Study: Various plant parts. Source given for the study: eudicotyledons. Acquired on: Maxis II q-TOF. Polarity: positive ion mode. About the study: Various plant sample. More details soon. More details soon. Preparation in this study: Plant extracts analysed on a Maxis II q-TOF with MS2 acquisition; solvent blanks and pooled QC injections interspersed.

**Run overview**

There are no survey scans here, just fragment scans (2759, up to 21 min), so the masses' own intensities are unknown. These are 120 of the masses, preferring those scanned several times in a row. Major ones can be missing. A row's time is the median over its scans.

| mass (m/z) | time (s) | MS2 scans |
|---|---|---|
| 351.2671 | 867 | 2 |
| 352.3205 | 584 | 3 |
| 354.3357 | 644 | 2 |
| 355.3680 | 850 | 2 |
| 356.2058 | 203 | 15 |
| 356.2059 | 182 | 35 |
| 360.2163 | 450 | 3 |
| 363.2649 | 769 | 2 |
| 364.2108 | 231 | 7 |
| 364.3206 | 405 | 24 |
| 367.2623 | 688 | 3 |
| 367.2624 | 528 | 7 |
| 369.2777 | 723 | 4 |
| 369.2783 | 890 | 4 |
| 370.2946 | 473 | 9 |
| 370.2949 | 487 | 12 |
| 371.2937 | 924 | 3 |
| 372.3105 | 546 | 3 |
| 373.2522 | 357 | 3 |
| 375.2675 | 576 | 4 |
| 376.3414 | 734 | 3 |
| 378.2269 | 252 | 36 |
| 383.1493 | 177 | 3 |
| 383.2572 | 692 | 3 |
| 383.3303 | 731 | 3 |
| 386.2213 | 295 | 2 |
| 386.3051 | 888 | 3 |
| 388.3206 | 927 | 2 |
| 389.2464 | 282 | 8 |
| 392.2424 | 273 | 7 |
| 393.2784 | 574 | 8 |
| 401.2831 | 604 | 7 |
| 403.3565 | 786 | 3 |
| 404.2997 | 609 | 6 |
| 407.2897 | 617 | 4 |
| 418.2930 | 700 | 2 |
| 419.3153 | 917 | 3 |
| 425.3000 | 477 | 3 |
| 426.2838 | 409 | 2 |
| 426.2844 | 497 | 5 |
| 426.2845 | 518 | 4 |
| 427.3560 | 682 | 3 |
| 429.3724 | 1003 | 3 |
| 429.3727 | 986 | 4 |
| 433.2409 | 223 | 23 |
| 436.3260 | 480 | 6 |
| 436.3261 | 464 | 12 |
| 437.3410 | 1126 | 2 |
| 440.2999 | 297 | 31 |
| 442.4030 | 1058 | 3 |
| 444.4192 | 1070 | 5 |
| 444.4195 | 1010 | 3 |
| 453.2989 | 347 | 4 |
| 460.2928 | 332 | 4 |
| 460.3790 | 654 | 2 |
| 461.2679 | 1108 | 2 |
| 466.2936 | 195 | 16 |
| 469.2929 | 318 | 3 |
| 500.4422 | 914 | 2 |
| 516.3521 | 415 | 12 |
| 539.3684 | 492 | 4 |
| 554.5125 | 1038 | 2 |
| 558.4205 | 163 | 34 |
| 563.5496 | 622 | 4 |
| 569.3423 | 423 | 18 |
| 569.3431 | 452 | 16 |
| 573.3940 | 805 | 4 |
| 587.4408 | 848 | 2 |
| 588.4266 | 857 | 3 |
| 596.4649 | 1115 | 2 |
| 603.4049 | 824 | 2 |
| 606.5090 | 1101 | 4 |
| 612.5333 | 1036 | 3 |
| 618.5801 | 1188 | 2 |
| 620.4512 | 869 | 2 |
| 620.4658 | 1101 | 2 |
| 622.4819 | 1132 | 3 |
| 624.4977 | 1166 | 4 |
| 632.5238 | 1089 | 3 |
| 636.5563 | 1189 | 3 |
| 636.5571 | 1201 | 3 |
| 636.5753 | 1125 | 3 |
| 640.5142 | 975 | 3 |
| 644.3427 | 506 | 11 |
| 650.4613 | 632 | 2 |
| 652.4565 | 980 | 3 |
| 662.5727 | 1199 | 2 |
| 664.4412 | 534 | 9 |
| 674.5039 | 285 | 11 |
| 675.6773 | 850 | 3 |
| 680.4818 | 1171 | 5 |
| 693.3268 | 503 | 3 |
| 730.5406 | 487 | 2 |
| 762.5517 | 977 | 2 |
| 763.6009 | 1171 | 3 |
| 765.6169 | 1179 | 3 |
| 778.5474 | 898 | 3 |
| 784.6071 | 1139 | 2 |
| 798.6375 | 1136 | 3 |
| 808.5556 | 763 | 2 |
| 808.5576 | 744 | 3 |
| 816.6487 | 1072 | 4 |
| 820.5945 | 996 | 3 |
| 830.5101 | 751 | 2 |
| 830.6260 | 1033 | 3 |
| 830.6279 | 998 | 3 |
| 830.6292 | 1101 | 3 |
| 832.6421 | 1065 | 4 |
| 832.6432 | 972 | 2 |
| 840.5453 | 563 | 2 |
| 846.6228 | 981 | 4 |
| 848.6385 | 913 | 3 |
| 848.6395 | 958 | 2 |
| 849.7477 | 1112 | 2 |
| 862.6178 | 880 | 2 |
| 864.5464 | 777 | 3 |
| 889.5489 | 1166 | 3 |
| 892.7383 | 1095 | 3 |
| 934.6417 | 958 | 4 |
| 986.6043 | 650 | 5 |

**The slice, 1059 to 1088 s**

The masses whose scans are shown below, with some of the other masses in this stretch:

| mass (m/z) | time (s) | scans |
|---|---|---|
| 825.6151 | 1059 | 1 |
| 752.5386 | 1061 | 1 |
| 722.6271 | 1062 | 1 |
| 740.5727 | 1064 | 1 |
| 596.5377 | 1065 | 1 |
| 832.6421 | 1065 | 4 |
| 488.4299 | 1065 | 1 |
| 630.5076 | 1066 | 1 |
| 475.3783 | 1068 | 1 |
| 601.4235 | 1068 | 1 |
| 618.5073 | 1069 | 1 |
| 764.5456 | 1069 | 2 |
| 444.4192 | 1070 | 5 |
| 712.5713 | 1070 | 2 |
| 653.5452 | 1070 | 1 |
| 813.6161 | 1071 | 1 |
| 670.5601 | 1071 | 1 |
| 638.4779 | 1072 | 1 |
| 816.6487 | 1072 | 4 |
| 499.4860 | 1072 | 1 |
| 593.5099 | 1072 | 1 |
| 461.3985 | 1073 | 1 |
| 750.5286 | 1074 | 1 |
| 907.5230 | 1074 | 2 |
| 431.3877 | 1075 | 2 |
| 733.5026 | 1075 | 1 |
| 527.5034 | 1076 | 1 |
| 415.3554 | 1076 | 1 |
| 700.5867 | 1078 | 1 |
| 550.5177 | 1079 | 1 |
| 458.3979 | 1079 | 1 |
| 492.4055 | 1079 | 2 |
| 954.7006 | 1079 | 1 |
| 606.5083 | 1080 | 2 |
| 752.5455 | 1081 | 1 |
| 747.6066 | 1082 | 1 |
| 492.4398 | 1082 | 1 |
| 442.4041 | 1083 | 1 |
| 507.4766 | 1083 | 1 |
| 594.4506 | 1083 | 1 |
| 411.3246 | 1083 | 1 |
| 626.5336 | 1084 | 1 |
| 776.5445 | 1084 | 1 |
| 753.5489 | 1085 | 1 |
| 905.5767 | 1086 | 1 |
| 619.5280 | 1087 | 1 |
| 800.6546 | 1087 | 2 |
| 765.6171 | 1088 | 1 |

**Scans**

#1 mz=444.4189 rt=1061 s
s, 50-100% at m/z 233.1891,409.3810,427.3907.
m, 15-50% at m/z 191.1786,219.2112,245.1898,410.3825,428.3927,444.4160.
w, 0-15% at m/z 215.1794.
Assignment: Ion C30H54NO+, likely [M+NH4]+ of C30H50O; structure open. (p = 0.71).
Fragment ions: 191.1786: C14H23+ | 215.1794: C16H23+ | 233.1891: C16H25O+ | 245.1898: C17H25O+ | 409.3810: C30H49+ (loss of H2O + NH3) | 427.3907: C30H51O+ (loss of NH3) | 444.4160: C30H54NO+ precursor
Structure candidates for C30H50O [M+NH4]+, most likely first: beta-amyrin, CC1(C)CCC2(C)CCC3(C)C(=CCC4C5(C)CCC(O)C(C)(C)C5CCC43C)C2C1 (0.21) | CC(C)C1=C2CCC3(C)C(CCC4C5(C)CCC(O)C(C)(C)C5CCC43C)C2(C)CC1 (0.04) | something else (0.75)

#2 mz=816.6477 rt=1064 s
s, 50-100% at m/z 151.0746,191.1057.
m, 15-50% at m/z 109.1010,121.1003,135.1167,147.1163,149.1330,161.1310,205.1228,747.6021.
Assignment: By mass alone: 109.1010 C8H13+. Formula: undetermined. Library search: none.

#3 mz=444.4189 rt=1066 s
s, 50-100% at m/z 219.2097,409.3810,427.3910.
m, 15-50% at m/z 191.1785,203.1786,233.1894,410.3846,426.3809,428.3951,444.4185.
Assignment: Ion C30H54NO+, likely [M+NH4]+ of C30H50O; structure open. (p = 0.73).
Fragment ions: 191.1785: C14H23+ | 203.1786: C15H23+ | 219.2097: C16H27+ | 233.1894: C16H25O+ | 409.3810: C30H49+ (loss of H2O + NH3) | 427.3910: C30H51O+ (loss of NH3) | 444.4185: C30H54NO+ precursor
Structure candidates for C30H50O [M+NH4]+, most likely first: beta-amyrin, CC1(C)CCC2(C)CCC3(C)C(=CCC4C5(C)CCC(O)C(C)(C)C5CCC43C)C2C1 (0.22) | CC(C)C1=C2CCC3(C)C(CCC4C5(C)CCC(O)C(C)(C)C5CCC43C)C2(C)CC1 (0.04) | something else (0.74)

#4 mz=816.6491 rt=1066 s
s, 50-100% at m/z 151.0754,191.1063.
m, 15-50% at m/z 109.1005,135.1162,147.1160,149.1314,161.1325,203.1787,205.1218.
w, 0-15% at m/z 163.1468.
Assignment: By mass alone: 163.1468 C12H19+, 151.0754 C9H11O2+, 109.1005 C8H13+. Formula: undetermined. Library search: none.

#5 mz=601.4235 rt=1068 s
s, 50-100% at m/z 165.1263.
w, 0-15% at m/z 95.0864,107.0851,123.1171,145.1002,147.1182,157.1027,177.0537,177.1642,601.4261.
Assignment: Composition C40H57O4+; not identified further. (p = 1.00). Class: Prenol lipids.
Fragment ions: 107.0851: C8H11+ | 145.1002: C11H13+ | 165.1263: C11H17O+ | 177.0537: C10H9O3+ | 601.4261: C40H57O4+ precursor

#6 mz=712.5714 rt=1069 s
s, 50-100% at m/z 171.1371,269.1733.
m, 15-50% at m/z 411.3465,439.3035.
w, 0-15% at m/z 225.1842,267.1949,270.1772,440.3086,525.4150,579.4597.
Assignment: Ion C41H78NO8+, likely [M+NH4]+ of C41H74O8; structure open. (p = 0.90).
Fragment ions: 171.1371: C10H19O2+ | 225.1842: C14H25O2+ | 267.1949: C16H27O3+ | 269.1733: C15H25O4+ | 411.3465: C25H47O4+ | 439.3035: C25H43O6+ | 525.4150: C31H57O6+ | 579.4597: C35H63O6+

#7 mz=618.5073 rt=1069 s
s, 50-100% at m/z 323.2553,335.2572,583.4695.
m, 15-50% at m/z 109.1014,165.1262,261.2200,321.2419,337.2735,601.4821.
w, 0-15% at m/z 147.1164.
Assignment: Level 3: DG 35:5 | C38H64O5 | [M+NH4]+.
Fragment ions: 109.1014: C8H13+ | 165.1262: C11H17O+ | 261.2200: C18H29O+ | 321.2419: C20H33O3+ | 323.2553: C20H35O3+ | 335.2572: C21H35O3+ | 337.2735: C21H37O3+ | 583.4695: C38H63O4+ (loss of H2O + NH3) | 601.4821: C38H65O5+ (loss of NH3)

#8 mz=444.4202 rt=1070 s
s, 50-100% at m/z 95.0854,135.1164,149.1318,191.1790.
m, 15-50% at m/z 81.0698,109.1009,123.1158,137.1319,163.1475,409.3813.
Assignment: Composition C30H54NO+; not identified further. (p = 1.00). Class: Prenol lipids.
Fragment ions: 81.0698: C6H9+ | 95.0854: C7H11+ | 109.1009: C8H13+ | 137.1319: C10H17+ | 163.1475: C12H19+ | 191.1790: C14H23+ | 409.3813: C30H49+ (loss of H2O + NH3)

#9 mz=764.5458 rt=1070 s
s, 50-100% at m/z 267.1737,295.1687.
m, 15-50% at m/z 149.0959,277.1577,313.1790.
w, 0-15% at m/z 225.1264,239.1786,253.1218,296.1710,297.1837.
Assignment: By mass alone: 149.0959 C10H13O+. Formula: undetermined. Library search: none.

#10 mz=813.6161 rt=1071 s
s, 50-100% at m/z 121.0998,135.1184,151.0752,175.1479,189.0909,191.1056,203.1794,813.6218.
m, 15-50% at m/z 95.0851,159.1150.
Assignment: By mass alone: 151.0752 C9H11O2+, 95.0851 C7H11+. Formula: undetermined. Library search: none.

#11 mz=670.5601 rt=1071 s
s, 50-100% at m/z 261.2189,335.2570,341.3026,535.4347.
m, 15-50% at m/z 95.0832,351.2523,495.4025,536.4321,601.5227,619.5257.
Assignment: Ion formula probably C39H76NO7+. This scan alone may not settle the call.

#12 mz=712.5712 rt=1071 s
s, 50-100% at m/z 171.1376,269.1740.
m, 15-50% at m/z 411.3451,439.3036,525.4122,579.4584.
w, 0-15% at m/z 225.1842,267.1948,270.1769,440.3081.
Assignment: Ion C41H78NO8+, likely [M+NH4]+ of C41H74O8; structure open. (p = 0.90).
Fragment ions: 171.1376: C10H19O2+ | 225.1842: C14H25O2+ | 267.1948: C16H27O3+ | 269.1740: C15H25O4+ | 411.3451: C25H47O4+ | 439.3036: C25H43O6+ | 525.4122: C31H57O6+ | 579.4584: C35H63O6+

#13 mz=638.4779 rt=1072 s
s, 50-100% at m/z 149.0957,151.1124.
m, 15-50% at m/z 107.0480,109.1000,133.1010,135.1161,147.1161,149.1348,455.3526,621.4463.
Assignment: By mass alone: 149.0957 C10H13O+, 109.1000 C8H13+. Formula: undetermined. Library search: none.

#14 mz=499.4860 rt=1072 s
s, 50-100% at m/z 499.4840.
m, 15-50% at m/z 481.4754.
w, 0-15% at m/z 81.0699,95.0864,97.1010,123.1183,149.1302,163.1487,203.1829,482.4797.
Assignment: Ion formula probably C35H63O+.

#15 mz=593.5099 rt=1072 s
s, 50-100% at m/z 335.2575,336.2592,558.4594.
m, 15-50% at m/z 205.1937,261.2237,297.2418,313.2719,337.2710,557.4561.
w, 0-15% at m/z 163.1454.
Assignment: Formula: undetermined. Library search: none.

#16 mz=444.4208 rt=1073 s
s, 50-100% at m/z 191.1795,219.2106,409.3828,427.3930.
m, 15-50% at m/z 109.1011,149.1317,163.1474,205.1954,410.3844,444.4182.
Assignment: Composition C30H54NO+; not identified further. (p = 1.00).
Fragment ions: 109.1011: C8H13+ | 163.1474: C12H19+ | 191.1795: C14H23+ | 219.2106: C16H27+ | 409.3828: C30H49+ (loss of H2O + NH3) | 427.3930: C30H51O+ (loss of NH3) | 444.4182: C30H54NO+ precursor

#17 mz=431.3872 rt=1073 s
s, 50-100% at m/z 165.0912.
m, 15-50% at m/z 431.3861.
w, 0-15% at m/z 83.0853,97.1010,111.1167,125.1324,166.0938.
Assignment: [M+H]+ of alpha-Tocopherol (C29H50O2); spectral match. Cc1c(C)c2c(c(C)c1O)CCC(C)(CCCC(C)CCCC(C)CCCC(C)C)O2 Chain, branch and double-bond positions are not determined.
Fragment ions: 83.0853: C6H11+ | 97.1010: C7H13+ | 111.1167: C8H15+ | 125.1324: C9H17+ | 165.0912: C10H13O2+ | 431.3861: C29H51O2+ precursor

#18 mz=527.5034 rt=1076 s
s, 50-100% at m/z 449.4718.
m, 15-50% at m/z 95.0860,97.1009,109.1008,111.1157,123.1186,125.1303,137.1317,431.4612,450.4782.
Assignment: Ion formula probably C33H67O4+. (p = 0.65).
Fragment ions: 95.0860: C7H11+ | 97.1009: C7H13+ | 109.1008: C8H13+ | 111.1157: C8H15+ | 137.1317: C10H17+ | 431.4612: C31H59+ | 449.4718: C31H61O+ (loss of C2H6O3)

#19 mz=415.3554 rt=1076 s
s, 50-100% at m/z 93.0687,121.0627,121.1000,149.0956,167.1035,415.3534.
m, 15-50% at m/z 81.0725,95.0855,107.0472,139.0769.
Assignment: By mass alone: 149.0956 C10H13O+, 95.0855 C7H11+. Formula: undetermined. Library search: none.

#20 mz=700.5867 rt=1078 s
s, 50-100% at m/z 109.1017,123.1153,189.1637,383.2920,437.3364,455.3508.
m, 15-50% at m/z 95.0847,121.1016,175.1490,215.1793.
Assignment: Ion formula probably C44H78NO5+. This scan alone may not settle the call. (p = 0.80).
Fragment ions: 95.0847: C7H11+ | 109.1017: C8H13+ | 189.1637: C14H21+ | 215.1793: C16H23+ | 383.2920: C26H39O2+ | 455.3508: C30H47O3+

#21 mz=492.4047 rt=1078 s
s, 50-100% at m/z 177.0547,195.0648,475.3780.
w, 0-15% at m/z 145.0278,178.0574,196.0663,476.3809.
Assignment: [M+NH4]+ of C30H50O4; a weak lead is icosyl (E)-3-(4-hydroxy-3-methoxyphenyl)prop-2-enoate, CCCCCCCCCCCCCCCCCCCCOC(=O)C=Cc1ccc(O)c(OC)c1 or something close to it. (p = 0.65). Class: Cinnamic acids and derivatives.
Fragment ions: 177.0547: C10H9O3+ | 195.0648: C10H11O4+ | 475.3780: C30H51O4+ (loss of NH3)

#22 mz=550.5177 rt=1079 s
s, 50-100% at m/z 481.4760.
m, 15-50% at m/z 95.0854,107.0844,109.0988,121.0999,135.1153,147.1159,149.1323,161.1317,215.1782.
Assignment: Ranked ion formulas (unconfirmed): C35H68NO3+ 0.72. The first would be C35H67NO3 as [M+H]+. Under C35H68NO3+: assigned ions: 215.1782 C16H23+, 107.0844 C8H11+, 95.0854 C7H11+. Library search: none.

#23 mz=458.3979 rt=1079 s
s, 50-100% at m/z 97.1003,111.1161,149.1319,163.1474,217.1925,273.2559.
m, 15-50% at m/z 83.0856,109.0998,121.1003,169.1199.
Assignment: Ion C30H52NO2+, likely [M+NH4]+ of C30H48O2; structure open. (p = 0.89).
Fragment ions: 83.0856: C6H11+ | 97.1003: C7H13+ | 109.0998: C8H13+ | 111.1161: C8H15+ | 163.1474: C12H19+ | 273.2559: C20H33+

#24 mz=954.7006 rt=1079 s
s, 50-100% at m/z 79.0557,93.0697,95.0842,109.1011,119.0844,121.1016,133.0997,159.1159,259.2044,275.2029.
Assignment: By mass alone: 159.1159 C12H15+, 119.0844 C9H11+, 109.1011 C8H13+, 93.0697 C7H9+. Formula: undetermined. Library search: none.

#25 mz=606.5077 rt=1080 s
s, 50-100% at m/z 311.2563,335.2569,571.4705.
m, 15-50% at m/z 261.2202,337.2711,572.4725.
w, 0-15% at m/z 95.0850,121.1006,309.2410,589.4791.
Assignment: The fragments point to diacylglycerol: DG 16:1_18:3, C37H64O5, [M+NH4]+.
Fragment ions: 95.0850: C7H11+ | 261.2202: C18H29O+ | 309.2410: C19H33O3+ | 311.2563: C19H35O3+ | 335.2569: C21H35O3+ | 337.2711: C21H37O3+ | 571.4705: C37H63O4+ (loss of H2O + NH3) | 589.4791: C37H65O5+ (loss of NH3)

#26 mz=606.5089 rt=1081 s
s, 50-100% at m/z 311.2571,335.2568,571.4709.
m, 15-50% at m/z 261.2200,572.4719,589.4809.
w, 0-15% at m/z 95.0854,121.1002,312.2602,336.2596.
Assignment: Lipid: DG 16:1_18:3 (C37H64O5, [M+NH4]+).
Fragment ions: 95.0854: C7H11+ | 261.2200: C18H29O+ | 311.2571: C19H35O3+ | 335.2568: C21H35O3+ | 571.4709: C37H63O4+ (loss of H2O + NH3) | 589.4809: C37H65O5+ (loss of NH3)

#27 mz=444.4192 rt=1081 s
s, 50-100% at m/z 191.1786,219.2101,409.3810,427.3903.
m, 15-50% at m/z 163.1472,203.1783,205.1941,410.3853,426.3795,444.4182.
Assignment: Ion C30H54NO+, likely [M+NH4]+ of C30H50O; structure open. (p = 0.75).
Fragment ions: 163.1472: C12H19+ | 191.1786: C14H23+ | 203.1783: C15H23+ | 205.1941: C15H25+ | 219.2101: C16H27+ | 409.3810: C30H49+ (loss of H2O + NH3) | 427.3903: C30H51O+ (loss of NH3) | 444.4182: C30H54NO+ precursor
Structure candidates for C30H50O [M+NH4]+, most likely first: beta-amyrin, CC1(C)CCC2(C)CCC3(C)C(=CCC4C5(C)CCC(O)C(C)(C)C5CCC43C)C2C1 (0.22) | CC(C)C1=C2CCC3(C)C(CCC4C5(C)CCC(O)C(C)(C)C5CCC43C)C2(C)CC1 (0.04) | something else (0.74)

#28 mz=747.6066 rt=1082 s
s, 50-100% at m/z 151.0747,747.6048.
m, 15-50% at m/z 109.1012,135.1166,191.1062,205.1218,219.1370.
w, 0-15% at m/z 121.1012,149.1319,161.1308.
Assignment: Ranked ion formulas (unconfirmed): C41H83N2O9+ 0.59; C53H79O2+ 0.39. Under C41H83N2O9+: assigned product ions: 219.1370 C14H19O2+, 205.1218 C13H17O2+, 191.1062 C12H15O2+, 151.0747 C9H11O2+, 109.1012 C8H13+. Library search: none.

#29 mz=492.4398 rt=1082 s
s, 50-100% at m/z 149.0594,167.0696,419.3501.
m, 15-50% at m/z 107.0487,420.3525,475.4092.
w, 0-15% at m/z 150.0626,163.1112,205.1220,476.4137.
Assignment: [M+NH4]+ of C31H54O3; a weak lead is octadecyl 3-(3-tert-butyl-4-hydroxyphenyl)propanoate, CCCCCCCCCCCCCCCCCCOC(=O)CCc1ccc(O)c(C(C)(C)C)c1 or something close to it. (p = 0.68). Class: Fatty Acyls.
Fragment ions: 107.0487: C7H7O+ | 149.0594: C9H9O2+ | 163.1112: C11H15O+ | 167.0696: C9H11O3+ | 205.1220: C13H17O2+ | 419.3501: C27H47O3+ (loss of C4H11N)

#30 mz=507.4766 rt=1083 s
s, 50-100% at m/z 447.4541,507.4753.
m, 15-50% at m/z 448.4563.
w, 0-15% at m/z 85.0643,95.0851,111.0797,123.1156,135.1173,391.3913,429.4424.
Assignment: Neutral losses: C2H4O2 to 447.4541. Ranked ion formulas (unconfirmed): C33H63O3+ 0.84. The first would be C33H62O3 as [M+H]+. Under C33H63O3+: fragments: 447.4541 C31H59O+, 429.4424 C31H57+, 391.3913 C27H51O+, 111.0797 C7H11O+. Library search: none.

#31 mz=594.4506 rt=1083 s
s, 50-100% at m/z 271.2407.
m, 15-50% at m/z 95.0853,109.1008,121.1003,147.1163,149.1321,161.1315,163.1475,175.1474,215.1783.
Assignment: Ion C38H60NO4+, likely [M+NH4]+ of C38H56O4; structure open. (p = 0.97).
Fragment ions: 95.0853: C7H11+ | 109.1008: C8H13+ | 163.1475: C12H19+ | 215.1783: C16H23+ | 271.2407: C20H31+

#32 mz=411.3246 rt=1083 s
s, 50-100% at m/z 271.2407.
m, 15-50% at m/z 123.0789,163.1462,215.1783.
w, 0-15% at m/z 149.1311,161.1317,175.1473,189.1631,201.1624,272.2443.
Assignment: Ion formula probably C28H43O2+. (p = 0.85).
Fragment ions: 189.1631: C14H21+ | 201.1624: C15H21+ | 215.1783: C16H23+ | 271.2407: C20H31+

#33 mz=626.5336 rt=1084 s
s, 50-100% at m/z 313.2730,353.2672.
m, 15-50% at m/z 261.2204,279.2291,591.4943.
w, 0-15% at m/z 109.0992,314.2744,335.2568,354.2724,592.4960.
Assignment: Ion formula probably C37H72NO6+.
Fragment ions: 261.2204: C18H29O+ | 313.2730: C19H37O3+ | 335.2568: C21H35O3+ | 353.2672: C21H37O4+ | 591.4943: C37H67O5+ (loss of H2O + NH3)

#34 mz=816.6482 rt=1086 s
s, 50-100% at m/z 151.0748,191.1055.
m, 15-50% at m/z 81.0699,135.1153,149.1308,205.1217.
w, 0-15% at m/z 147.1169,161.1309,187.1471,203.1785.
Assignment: By mass alone: 81.0699 C6H9+. Formula: undetermined. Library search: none.

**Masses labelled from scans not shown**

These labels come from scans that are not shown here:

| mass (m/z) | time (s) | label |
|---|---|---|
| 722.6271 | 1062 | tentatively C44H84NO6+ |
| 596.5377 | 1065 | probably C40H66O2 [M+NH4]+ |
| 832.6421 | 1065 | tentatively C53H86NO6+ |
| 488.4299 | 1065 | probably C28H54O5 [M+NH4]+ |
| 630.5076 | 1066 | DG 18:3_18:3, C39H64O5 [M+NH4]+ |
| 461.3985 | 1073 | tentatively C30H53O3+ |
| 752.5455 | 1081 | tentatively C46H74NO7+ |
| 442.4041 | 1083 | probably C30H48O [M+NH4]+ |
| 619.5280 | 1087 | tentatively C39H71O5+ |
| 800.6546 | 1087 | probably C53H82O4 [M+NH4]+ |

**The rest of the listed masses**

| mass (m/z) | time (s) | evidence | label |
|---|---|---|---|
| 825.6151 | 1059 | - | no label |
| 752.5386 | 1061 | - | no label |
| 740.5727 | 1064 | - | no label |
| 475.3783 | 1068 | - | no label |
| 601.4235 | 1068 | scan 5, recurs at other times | C40H57O4+ (perhaps background, or a peak's tail) |
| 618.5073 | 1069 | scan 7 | DG 35:5, C38H64O5 [M+NH4]+ |
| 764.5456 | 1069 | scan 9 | no label |
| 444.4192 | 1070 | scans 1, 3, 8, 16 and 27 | probably C30H50O [M+NH4]+ |
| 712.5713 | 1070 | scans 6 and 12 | probably C41H74O8 [M+NH4]+ |
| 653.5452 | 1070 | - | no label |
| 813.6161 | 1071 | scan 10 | no label |
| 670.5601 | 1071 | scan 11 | tentatively C39H76NO7+ |
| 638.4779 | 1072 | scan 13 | no label |
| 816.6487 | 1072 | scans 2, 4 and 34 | no label |
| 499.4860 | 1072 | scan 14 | tentatively C35H63O+ |
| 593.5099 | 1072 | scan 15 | no label |
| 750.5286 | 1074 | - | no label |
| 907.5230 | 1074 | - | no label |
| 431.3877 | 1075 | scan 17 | putatively alpha-Tocopherol or an isomer, C29H50O2 [M+H]+ |
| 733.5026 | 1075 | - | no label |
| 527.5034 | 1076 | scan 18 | tentatively C33H67O4+ |
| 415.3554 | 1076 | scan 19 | no label |
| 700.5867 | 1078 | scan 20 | tentatively C44H78NO5+ |
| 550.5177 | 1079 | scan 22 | no label |
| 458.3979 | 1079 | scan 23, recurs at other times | probably C30H48O2 [M+NH4]+ (perhaps background, or a peak's tail) |
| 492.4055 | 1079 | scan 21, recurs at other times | tentatively icosyl (E)-3-(4-hydroxy-3-methoxyphenyl)prop-2-enoate or an isomer, C30H50O4 [M+NH4]+ (perhaps background, or a peak's tail) |
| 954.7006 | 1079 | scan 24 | no label |
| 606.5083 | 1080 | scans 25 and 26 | DG 16:1_18:3, C37H64O5 [M+NH4]+ |
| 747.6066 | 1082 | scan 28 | no label |
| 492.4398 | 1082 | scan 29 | tentatively octadecyl 3-(3-tert-butyl-4-hydroxyphenyl)propanoate or an isomer, C31H54O3 [M+NH4]+, usually a lab contaminant |
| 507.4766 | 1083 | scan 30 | no label |
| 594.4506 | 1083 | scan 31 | probably C38H56O4 [M+NH4]+ |
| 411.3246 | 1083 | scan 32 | tentatively C28H43O2+ |
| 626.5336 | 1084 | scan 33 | tentatively C37H72NO6+ |
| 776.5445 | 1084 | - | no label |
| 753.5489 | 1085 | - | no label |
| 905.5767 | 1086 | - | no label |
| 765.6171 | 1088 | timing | probably [M+H-H2O]+ of the molecule that gives 800.6546 (C53H82O4) |

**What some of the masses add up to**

- At 1087 s, 2 masses probably come from one molecule, C53H82O4: 800.6546 [M+NH4]+ and 765.6171 [M+H-H2O]+.